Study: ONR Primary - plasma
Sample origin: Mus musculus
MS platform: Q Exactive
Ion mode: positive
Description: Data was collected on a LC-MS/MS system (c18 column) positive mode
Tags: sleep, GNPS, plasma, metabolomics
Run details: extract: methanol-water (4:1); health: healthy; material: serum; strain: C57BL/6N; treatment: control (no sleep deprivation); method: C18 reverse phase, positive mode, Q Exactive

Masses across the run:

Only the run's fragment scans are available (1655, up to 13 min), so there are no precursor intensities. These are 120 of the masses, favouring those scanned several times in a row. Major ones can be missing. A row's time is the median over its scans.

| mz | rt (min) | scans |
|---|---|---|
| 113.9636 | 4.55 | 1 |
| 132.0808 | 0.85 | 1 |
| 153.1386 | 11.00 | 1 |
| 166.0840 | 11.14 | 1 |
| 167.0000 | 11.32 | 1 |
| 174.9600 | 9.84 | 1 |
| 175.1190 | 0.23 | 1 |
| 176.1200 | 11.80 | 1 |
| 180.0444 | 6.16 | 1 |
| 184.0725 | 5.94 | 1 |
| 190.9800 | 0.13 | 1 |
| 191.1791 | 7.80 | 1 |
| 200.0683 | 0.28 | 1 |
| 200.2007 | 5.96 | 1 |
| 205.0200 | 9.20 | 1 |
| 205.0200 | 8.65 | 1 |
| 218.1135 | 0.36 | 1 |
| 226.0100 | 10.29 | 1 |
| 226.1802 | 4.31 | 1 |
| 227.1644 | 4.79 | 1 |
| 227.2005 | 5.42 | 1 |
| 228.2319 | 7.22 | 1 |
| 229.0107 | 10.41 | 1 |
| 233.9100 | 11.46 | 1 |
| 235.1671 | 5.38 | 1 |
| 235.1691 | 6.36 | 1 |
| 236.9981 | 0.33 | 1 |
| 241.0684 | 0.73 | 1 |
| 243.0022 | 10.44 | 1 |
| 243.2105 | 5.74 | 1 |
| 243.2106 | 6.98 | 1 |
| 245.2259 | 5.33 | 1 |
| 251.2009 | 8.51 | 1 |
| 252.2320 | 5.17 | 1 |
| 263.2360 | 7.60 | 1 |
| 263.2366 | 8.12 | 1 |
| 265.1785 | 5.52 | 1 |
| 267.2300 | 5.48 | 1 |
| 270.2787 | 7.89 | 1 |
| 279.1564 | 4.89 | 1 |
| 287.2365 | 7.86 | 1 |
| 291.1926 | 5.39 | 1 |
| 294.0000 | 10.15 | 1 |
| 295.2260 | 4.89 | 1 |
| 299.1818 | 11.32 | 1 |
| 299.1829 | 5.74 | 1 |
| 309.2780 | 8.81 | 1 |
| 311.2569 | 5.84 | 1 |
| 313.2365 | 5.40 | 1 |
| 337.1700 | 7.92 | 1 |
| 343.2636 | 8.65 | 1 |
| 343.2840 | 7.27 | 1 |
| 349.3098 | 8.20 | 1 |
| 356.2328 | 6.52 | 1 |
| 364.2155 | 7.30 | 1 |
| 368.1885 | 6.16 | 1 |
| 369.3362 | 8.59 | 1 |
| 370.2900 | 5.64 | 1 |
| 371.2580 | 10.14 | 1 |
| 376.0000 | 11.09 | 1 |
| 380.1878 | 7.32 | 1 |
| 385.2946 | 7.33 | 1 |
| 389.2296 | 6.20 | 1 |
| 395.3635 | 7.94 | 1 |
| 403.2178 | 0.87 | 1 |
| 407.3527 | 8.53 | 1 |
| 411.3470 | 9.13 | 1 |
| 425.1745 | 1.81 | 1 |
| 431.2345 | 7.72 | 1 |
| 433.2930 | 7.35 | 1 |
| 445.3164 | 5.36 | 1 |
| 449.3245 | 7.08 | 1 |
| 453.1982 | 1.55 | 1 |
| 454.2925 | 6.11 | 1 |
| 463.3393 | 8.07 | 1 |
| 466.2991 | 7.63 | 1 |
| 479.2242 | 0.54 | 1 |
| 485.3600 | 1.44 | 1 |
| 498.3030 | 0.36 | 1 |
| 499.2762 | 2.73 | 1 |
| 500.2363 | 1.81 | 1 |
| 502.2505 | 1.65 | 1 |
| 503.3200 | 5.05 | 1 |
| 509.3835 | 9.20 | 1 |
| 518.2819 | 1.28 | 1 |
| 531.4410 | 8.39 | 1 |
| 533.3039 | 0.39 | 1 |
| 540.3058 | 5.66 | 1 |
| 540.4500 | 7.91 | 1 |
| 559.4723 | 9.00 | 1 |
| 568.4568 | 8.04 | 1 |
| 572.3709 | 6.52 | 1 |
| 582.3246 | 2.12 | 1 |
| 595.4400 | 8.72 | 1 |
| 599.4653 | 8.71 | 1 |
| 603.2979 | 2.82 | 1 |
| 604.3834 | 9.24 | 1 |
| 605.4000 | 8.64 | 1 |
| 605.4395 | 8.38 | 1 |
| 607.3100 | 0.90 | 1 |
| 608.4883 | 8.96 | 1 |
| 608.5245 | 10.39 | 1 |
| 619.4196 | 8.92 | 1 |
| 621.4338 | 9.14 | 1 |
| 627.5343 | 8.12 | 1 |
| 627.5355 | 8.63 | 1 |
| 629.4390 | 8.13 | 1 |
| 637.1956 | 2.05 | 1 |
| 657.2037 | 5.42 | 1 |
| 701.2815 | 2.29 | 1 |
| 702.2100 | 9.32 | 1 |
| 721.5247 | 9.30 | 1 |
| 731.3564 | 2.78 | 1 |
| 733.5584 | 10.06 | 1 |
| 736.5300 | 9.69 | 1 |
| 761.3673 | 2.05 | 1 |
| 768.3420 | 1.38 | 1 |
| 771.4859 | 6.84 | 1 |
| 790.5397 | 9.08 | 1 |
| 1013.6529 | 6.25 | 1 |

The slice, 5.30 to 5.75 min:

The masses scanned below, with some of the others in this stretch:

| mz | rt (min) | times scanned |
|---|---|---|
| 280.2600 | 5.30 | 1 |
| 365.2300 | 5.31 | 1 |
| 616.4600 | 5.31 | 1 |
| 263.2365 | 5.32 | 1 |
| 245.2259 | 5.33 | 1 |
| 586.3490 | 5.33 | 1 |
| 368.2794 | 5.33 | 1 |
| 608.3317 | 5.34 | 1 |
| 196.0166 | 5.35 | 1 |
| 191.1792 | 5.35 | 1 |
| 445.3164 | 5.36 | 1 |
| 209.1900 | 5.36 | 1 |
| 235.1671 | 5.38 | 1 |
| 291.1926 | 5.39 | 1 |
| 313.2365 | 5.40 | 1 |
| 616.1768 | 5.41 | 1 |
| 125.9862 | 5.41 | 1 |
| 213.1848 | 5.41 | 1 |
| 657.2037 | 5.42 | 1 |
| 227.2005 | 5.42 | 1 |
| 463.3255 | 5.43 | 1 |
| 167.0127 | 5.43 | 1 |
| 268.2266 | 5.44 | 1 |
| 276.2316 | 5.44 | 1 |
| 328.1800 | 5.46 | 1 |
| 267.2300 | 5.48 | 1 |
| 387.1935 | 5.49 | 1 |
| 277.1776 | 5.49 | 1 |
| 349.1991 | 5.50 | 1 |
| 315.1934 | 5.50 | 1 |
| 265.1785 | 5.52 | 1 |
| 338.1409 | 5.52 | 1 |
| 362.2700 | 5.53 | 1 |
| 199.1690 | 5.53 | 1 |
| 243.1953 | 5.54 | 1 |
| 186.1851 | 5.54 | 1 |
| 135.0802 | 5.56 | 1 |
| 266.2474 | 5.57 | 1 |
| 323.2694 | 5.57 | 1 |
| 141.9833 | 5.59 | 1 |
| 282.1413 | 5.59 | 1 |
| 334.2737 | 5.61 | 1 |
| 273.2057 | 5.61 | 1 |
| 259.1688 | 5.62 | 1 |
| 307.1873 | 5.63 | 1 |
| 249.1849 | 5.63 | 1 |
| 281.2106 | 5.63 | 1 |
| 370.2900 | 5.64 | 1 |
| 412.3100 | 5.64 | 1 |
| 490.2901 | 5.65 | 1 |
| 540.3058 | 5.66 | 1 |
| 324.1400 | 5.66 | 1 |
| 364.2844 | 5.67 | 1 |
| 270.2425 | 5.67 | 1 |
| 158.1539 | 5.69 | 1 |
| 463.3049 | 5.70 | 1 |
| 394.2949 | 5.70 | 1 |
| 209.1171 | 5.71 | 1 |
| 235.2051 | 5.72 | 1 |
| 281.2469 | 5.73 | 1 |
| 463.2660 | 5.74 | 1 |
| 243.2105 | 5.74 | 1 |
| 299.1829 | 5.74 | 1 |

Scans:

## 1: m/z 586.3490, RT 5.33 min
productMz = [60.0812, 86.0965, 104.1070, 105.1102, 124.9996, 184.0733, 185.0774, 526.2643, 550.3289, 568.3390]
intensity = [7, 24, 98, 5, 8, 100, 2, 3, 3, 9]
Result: Lipid PC 22:4 (C30H52NO8P, [M+H]+); chains and positions are not fixed. Confidence 0.96.

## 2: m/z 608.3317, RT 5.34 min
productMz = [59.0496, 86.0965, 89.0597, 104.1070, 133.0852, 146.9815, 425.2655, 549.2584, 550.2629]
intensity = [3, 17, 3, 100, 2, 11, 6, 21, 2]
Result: Appears at about the same time as scan 1, and together they fit one molecule, C30H52NO8P, as [M+H]+ there and [M+Na]+ here. Assigned ions: 549.2584 C27H43NaO8P+, 146.9815 C2H5NaO4P+, 104.1070 C5H14NO+, 86.0965 C5H12N+. Tentatively the lipid PC 22:4 (C30H52NO8P, [M+Na]+). Confidence 0.63.

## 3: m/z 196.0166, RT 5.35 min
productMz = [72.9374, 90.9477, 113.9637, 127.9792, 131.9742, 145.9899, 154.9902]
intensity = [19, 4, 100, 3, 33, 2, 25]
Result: Likely inorganic or metal-containing ion. Confidence 0.80.

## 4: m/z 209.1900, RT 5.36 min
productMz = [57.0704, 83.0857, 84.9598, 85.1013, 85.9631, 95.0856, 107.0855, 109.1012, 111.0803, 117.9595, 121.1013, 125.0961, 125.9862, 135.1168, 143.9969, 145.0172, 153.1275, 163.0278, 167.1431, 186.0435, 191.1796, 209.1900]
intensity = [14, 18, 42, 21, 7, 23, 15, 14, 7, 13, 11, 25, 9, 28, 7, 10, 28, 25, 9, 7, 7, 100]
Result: Fragments: 153.1275 C10H17O+, 135.1168 C10H15+. Ion formula C14H25O+; adduct and structure open. Confidence 0.97.

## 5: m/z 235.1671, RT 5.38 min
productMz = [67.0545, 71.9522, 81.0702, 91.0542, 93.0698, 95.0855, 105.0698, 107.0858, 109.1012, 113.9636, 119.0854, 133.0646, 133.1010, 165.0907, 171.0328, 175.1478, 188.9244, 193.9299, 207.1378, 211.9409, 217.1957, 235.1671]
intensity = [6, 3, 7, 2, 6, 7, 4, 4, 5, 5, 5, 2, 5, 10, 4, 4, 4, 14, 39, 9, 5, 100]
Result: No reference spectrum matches. No formula scored well. Small ions: 109.1012 C8H13+, 95.0855 C7H11+, 81.0702 C6H9+, 67.0545 C5H7+.

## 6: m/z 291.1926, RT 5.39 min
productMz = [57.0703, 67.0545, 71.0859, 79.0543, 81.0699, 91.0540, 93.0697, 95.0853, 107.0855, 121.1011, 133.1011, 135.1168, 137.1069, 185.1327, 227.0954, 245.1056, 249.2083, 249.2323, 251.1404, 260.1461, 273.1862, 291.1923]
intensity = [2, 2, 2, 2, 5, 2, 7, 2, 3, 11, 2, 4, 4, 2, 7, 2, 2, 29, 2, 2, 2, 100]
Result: Fragment formulas: 121.1011 C9H13+, 93.0697 C7H9+, 81.0699 C6H9+. Ion formula probably C16H28NaO3+.

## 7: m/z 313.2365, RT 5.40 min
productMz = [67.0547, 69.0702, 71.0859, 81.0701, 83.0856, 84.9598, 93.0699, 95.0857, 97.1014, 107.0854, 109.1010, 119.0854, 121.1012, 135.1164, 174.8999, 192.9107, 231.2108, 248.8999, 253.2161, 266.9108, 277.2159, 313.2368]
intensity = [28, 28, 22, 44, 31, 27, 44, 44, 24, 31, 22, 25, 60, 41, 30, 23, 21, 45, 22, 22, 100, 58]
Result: Assigned product ions: 277.2159 C18H29O2+, 121.1012 C9H13+, 93.0699 C7H9+. Ion formula C18H33O4+; adduct and structure open. Confidence 1.00.

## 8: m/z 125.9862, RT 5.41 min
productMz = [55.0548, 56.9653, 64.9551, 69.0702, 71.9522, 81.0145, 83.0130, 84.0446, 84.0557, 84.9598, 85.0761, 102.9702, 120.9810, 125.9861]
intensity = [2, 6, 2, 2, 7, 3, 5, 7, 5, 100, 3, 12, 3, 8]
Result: Probably not a sample metabolite as such: calcium adduct ion, CaC3H4NO2+. Confidence 0.65.

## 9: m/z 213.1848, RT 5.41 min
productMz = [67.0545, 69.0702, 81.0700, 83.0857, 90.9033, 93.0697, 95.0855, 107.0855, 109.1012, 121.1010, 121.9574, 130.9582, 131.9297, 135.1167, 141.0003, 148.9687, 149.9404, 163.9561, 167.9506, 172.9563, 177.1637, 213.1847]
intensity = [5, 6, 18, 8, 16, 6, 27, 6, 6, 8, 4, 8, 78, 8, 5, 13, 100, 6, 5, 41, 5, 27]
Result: Peaks explained: 95.0855 C7H11+, 81.0700 C6H9+. C13H25O2+; most likely C13H24O2 as [M+H]+. No structure assigned. Some main peaks are unassigned, so the spectrum may be mixed.

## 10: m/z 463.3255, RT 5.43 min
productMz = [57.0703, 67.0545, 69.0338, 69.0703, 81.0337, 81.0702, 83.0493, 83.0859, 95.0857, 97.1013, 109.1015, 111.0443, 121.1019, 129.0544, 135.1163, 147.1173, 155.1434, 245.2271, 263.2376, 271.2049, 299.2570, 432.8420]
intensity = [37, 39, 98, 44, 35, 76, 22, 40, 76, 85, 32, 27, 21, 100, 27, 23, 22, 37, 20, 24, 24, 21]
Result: C24H47O8+; most likely C24H46O8 as [M+H]+. No structure assigned. Confidence 0.76. Likely class: Fatty Acyls.
Chance of each structure for C24H46O8 [M+H]+:
CCCCCCCCC1OC1CCCCCCCC(=O)OCC(O)C(O)C(O)C(O)CO (0.09)
CCCCCCCCC(O)C(O)CCCCCCCC(=O)OCC(O)C1OCC(O)C1O (in silico) (0.07)
not listed (0.84)

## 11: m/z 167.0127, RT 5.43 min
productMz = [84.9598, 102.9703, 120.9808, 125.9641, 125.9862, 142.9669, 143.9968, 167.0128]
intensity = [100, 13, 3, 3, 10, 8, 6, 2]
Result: Likely inorganic or metal-containing ion. Confidence 0.80.

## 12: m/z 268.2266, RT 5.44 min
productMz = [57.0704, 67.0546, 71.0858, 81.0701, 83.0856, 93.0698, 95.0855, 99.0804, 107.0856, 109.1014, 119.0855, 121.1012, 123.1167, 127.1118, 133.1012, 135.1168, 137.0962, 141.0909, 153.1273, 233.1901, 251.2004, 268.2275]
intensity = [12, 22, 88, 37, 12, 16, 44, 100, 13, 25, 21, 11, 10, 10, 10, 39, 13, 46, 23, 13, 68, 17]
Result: Fragment formulas: 251.2004 C16H27O2+, 141.0909 C8H13O2+, 135.1168 C10H15+, 99.0804 C6H11O+, 95.0855 C7H11+, 71.0858 C5H11+. Ion formula C16H30NO2+; adduct and structure open. Confidence 0.96.

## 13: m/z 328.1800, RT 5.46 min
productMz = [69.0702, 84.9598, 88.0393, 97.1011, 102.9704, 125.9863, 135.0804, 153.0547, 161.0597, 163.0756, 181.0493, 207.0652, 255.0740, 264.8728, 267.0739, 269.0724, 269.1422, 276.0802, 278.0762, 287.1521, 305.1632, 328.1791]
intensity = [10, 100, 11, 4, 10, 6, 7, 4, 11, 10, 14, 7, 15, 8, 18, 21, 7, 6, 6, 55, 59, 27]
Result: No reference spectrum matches. No formula scored well. Small ions: 135.0804 C9H11O+, 88.0393 C3H6NO2+, 69.0702 C5H9+.

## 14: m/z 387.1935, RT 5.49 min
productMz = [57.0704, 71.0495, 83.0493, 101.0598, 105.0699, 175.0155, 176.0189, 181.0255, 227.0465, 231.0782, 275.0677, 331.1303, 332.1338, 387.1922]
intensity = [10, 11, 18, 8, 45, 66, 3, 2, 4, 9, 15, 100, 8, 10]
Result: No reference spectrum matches. Ranked ion formulas (unconfirmed): C19H32O6P+, score 0.25. Losses from the precursor: C4H8 to 331.1303. Small ions: 105.0699 C8H9+, 101.0598 C5H9O2+, 83.0493 C5H7O+, 71.0495 C4H7O+, 57.0704 C4H9+.

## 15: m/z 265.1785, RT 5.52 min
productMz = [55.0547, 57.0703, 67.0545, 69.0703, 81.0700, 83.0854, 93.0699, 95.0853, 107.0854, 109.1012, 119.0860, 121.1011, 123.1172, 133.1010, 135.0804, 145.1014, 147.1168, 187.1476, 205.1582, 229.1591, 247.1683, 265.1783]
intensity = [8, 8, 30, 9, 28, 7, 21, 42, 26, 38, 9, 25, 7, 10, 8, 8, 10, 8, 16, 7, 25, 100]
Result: Fragment formulas: 109.1012 C8H13+, 95.0853 C7H11+. Ion formula C16H25O3+; adduct and structure open. Confidence 1.00.

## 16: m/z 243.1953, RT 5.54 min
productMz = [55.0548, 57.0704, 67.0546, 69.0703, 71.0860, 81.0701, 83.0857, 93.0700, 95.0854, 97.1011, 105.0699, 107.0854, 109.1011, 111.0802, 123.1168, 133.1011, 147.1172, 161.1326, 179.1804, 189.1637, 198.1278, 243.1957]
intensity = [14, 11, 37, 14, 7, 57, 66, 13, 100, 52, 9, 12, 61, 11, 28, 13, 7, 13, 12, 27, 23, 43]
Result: Assigned product ions: 109.1011 C8H13+, 97.1011 C7H13+, 95.0854 C7H11+, 83.0857 C6H11+, 81.0701 C6H9+, 67.0546 C5H7+. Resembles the [M+H-H2O]+ spectrum of 9,10-Dihydroxystearic acid (CCCCCCCCC(O)C(O)CCCCCCCC(=O)O, m/z 299.2581); the precursor differs by -C4H8. Ion formula C14H27O3+. Treat the relationship as a lead only.

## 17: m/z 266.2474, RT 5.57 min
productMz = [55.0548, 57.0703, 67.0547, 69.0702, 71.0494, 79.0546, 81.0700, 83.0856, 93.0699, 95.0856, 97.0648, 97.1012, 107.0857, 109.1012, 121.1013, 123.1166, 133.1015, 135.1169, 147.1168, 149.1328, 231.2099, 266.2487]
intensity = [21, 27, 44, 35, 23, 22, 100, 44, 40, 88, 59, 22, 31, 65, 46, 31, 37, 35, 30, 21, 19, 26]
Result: Assigned product ions: 109.1012 C8H13+, 97.0648 C6H9O+, 95.0856 C7H11+, 81.0700 C6H9+. Tentatively the lipid FA 17:1;O amide (C17H33NO2, [M+H-H2O]+). Confidence 0.55.

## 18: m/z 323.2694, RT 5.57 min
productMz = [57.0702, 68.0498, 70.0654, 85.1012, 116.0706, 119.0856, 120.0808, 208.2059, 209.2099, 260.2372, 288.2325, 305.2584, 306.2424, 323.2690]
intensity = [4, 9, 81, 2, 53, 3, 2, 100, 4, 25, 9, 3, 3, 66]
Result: Fragments: 288.2325 C19H30NO+, 260.2372 C18H30N+, 208.2059 C14H26N+, 116.0706 C5H10NO2+, 70.0654 C4H8N+, 68.0498 C4H6N+. Ion formula probably C19H35N2O2+. Confidence 0.77. Likely class: Carboxylic acids and derivatives.

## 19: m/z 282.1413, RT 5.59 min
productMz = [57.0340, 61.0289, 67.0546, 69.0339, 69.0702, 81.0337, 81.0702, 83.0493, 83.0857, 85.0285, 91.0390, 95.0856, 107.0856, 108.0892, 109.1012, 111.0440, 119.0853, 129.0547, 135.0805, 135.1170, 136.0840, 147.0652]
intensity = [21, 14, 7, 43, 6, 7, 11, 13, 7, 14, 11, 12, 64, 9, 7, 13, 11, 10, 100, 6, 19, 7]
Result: Ion formula probably C15H21O5+. The selected precursor is its M+1 isotope peak. Confidence 0.90.

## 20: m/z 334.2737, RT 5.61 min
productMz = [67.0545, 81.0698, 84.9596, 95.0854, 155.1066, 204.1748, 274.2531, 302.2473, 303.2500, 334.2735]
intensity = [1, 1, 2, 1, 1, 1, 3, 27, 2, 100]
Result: Fragment formulas: 302.2473 C20H32NO+, 274.2531 C19H32N+. C21H36NO2+; most likely C21H35NO2 as [M+H]+. No structure assigned. Confidence 0.82.

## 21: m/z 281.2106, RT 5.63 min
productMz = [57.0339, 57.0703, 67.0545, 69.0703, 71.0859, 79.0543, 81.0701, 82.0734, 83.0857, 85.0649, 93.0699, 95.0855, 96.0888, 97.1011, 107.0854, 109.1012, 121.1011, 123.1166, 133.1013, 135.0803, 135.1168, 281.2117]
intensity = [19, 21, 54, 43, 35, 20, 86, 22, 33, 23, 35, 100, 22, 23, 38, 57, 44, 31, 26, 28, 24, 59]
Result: Assigned product ions: 121.1011 C9H13+, 109.1012 C8H13+, 95.0855 C7H11+, 81.0701 C6H9+, 69.0703 C5H9+, 67.0545 C5H7+. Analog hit: FA 18:2;O | [M+H-H2O]+ | delta +1.9793 | +O -CH2. Ion formula C17H29O3+. Treat the relationship as a lead only.

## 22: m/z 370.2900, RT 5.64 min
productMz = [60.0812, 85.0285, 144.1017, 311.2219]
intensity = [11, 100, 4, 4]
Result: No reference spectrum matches. No formula scored well. Small ions: 85.0285 C4H5O2+, 60.0812 C3H10N+. Commonly read as 85.0285 (the acylcarnitine marker), though other structures fit.

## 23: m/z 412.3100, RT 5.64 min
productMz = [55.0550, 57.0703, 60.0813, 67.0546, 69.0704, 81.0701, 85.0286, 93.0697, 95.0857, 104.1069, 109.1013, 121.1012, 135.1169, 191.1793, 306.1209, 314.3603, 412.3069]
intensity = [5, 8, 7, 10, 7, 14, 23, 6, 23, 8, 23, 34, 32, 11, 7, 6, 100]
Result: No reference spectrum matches. No formula scored well. Small ions: 135.1169 C10H15+, 121.1012 C9H13+, 109.1013 C8H13+, 95.0857 C7H11+, 85.0286 C4H5O2+. Commonly read as 85.0286 (the acylcarnitine marker), though other structures fit.

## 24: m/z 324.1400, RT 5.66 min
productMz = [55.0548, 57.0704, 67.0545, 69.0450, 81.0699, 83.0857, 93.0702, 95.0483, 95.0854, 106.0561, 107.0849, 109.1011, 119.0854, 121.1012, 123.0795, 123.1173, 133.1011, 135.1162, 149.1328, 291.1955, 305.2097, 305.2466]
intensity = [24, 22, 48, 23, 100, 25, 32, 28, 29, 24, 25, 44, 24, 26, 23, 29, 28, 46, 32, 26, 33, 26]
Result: C14H23NNaO6+; most likely C14H23NO6 as [M+Na]+. No structure assigned. A better scan would help confirm this. Confidence 0.81.

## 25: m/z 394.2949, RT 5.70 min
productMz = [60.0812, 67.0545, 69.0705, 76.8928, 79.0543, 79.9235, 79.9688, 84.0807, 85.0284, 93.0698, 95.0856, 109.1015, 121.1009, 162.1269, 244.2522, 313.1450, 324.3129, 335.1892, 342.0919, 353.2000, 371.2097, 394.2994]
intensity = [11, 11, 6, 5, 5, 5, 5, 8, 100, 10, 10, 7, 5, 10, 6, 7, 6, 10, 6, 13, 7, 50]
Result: Fragments: 85.0284 C4H5O2+, 60.0812 C3H10N+. Ion formula C23H40NO4+; adduct and structure open. Confidence 1.00. Likely class: Fatty Acyls.

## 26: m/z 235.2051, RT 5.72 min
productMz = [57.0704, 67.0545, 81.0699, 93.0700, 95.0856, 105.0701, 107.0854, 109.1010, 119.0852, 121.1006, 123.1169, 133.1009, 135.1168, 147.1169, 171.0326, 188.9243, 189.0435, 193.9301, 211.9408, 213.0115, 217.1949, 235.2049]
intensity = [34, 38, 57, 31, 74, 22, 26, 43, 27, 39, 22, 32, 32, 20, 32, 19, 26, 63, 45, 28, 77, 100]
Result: Assigned product ions: 217.1949 C16H25+, 95.0856 C7H11+, 81.0699 C6H9+. Ion formula C16H27O+; adduct and structure open. Confidence 0.99.

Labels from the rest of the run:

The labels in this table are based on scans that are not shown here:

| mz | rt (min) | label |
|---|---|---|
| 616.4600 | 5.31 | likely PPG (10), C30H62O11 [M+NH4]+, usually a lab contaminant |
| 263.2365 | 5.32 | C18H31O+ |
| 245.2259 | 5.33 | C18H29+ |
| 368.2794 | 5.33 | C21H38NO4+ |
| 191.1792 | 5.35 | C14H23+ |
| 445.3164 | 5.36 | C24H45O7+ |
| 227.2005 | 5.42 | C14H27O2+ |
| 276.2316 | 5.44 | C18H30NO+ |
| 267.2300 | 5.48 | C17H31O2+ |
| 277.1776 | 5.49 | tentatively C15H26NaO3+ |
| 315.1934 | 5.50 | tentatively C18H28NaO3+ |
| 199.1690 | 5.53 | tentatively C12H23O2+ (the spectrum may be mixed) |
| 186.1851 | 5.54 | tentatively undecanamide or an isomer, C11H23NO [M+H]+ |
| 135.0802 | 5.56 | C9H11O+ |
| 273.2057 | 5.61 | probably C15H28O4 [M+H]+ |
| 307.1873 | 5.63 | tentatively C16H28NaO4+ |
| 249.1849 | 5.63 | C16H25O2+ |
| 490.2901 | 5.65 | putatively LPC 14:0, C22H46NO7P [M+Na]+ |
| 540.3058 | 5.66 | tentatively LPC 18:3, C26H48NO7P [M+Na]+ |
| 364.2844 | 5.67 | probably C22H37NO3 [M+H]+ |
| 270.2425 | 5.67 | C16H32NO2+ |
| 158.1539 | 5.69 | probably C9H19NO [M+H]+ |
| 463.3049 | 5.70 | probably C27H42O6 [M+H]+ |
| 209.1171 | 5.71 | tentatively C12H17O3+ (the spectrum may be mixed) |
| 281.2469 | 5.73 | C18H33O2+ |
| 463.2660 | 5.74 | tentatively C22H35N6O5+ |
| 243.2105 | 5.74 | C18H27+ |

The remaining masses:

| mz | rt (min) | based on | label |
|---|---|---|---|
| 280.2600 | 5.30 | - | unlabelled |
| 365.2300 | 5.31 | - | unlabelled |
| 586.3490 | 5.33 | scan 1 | PC 22:4, C30H52NO8P [M+H]+ |
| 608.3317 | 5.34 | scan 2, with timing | probably [M+Na]+ of the molecule that gives 586.3490 (PC 22:4) |
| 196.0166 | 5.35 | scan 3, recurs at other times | probably an inorganic or metal-containing ion (perhaps background, or a peak's tail) |
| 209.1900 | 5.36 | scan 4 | C14H25O+ |
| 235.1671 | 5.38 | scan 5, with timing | probably [M+Na]+ of the molecule that gives 213.1848 (C13H24O2) |
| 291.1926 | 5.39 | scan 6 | tentatively C16H28NaO3+ |
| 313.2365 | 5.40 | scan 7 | C18H33O4+ |
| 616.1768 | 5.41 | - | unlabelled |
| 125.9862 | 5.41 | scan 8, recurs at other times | probably a calcium adduct ion (perhaps background, or a peak's tail) |
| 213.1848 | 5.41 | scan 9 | probably C13H24O2 [M+H]+ (the spectrum may be mixed) |
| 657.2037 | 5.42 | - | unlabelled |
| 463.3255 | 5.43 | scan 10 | probably C24H46O8 [M+H]+ |
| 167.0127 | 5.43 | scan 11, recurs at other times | probably an inorganic or metal-containing ion (perhaps background, or a peak's tail) |
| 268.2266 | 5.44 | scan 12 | C16H30NO2+ |
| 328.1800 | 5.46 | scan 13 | unlabelled |
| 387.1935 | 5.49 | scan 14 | unlabelled |
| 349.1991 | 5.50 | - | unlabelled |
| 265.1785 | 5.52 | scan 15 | C16H25O3+ |
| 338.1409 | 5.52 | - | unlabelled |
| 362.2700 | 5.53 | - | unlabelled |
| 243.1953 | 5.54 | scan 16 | C14H27O3+ |
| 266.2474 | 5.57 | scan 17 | tentatively FA 17:1;O amide, C17H33NO2 [M+H-H2O]+ |
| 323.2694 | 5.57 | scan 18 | tentatively C19H35N2O2+ |
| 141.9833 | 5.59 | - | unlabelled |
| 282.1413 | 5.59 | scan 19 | perhaps an isotope peak of C15H21O5+ |
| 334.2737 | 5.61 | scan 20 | probably C21H35NO2 [M+H]+ |
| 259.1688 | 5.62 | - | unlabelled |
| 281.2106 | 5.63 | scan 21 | C17H29O3+ |
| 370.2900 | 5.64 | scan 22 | unlabelled |
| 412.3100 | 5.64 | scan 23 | unlabelled |
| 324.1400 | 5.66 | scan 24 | probably C14H23NO6 [M+Na]+ |
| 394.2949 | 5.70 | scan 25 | C23H40NO4+ |
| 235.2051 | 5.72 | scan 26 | C16H27O+ |
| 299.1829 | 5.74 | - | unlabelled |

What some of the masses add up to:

- At 5.33 min, 2 masses probably come from one molecule, PC 22:4 (C30H52NO8P): 586.3490 [M+H]+ and 608.3317 [M+Na]+.
- At 5.41 min, 2 masses probably come from one molecule, C13H24O2: 213.1848 [M+H]+ and 235.1671 [M+Na]+.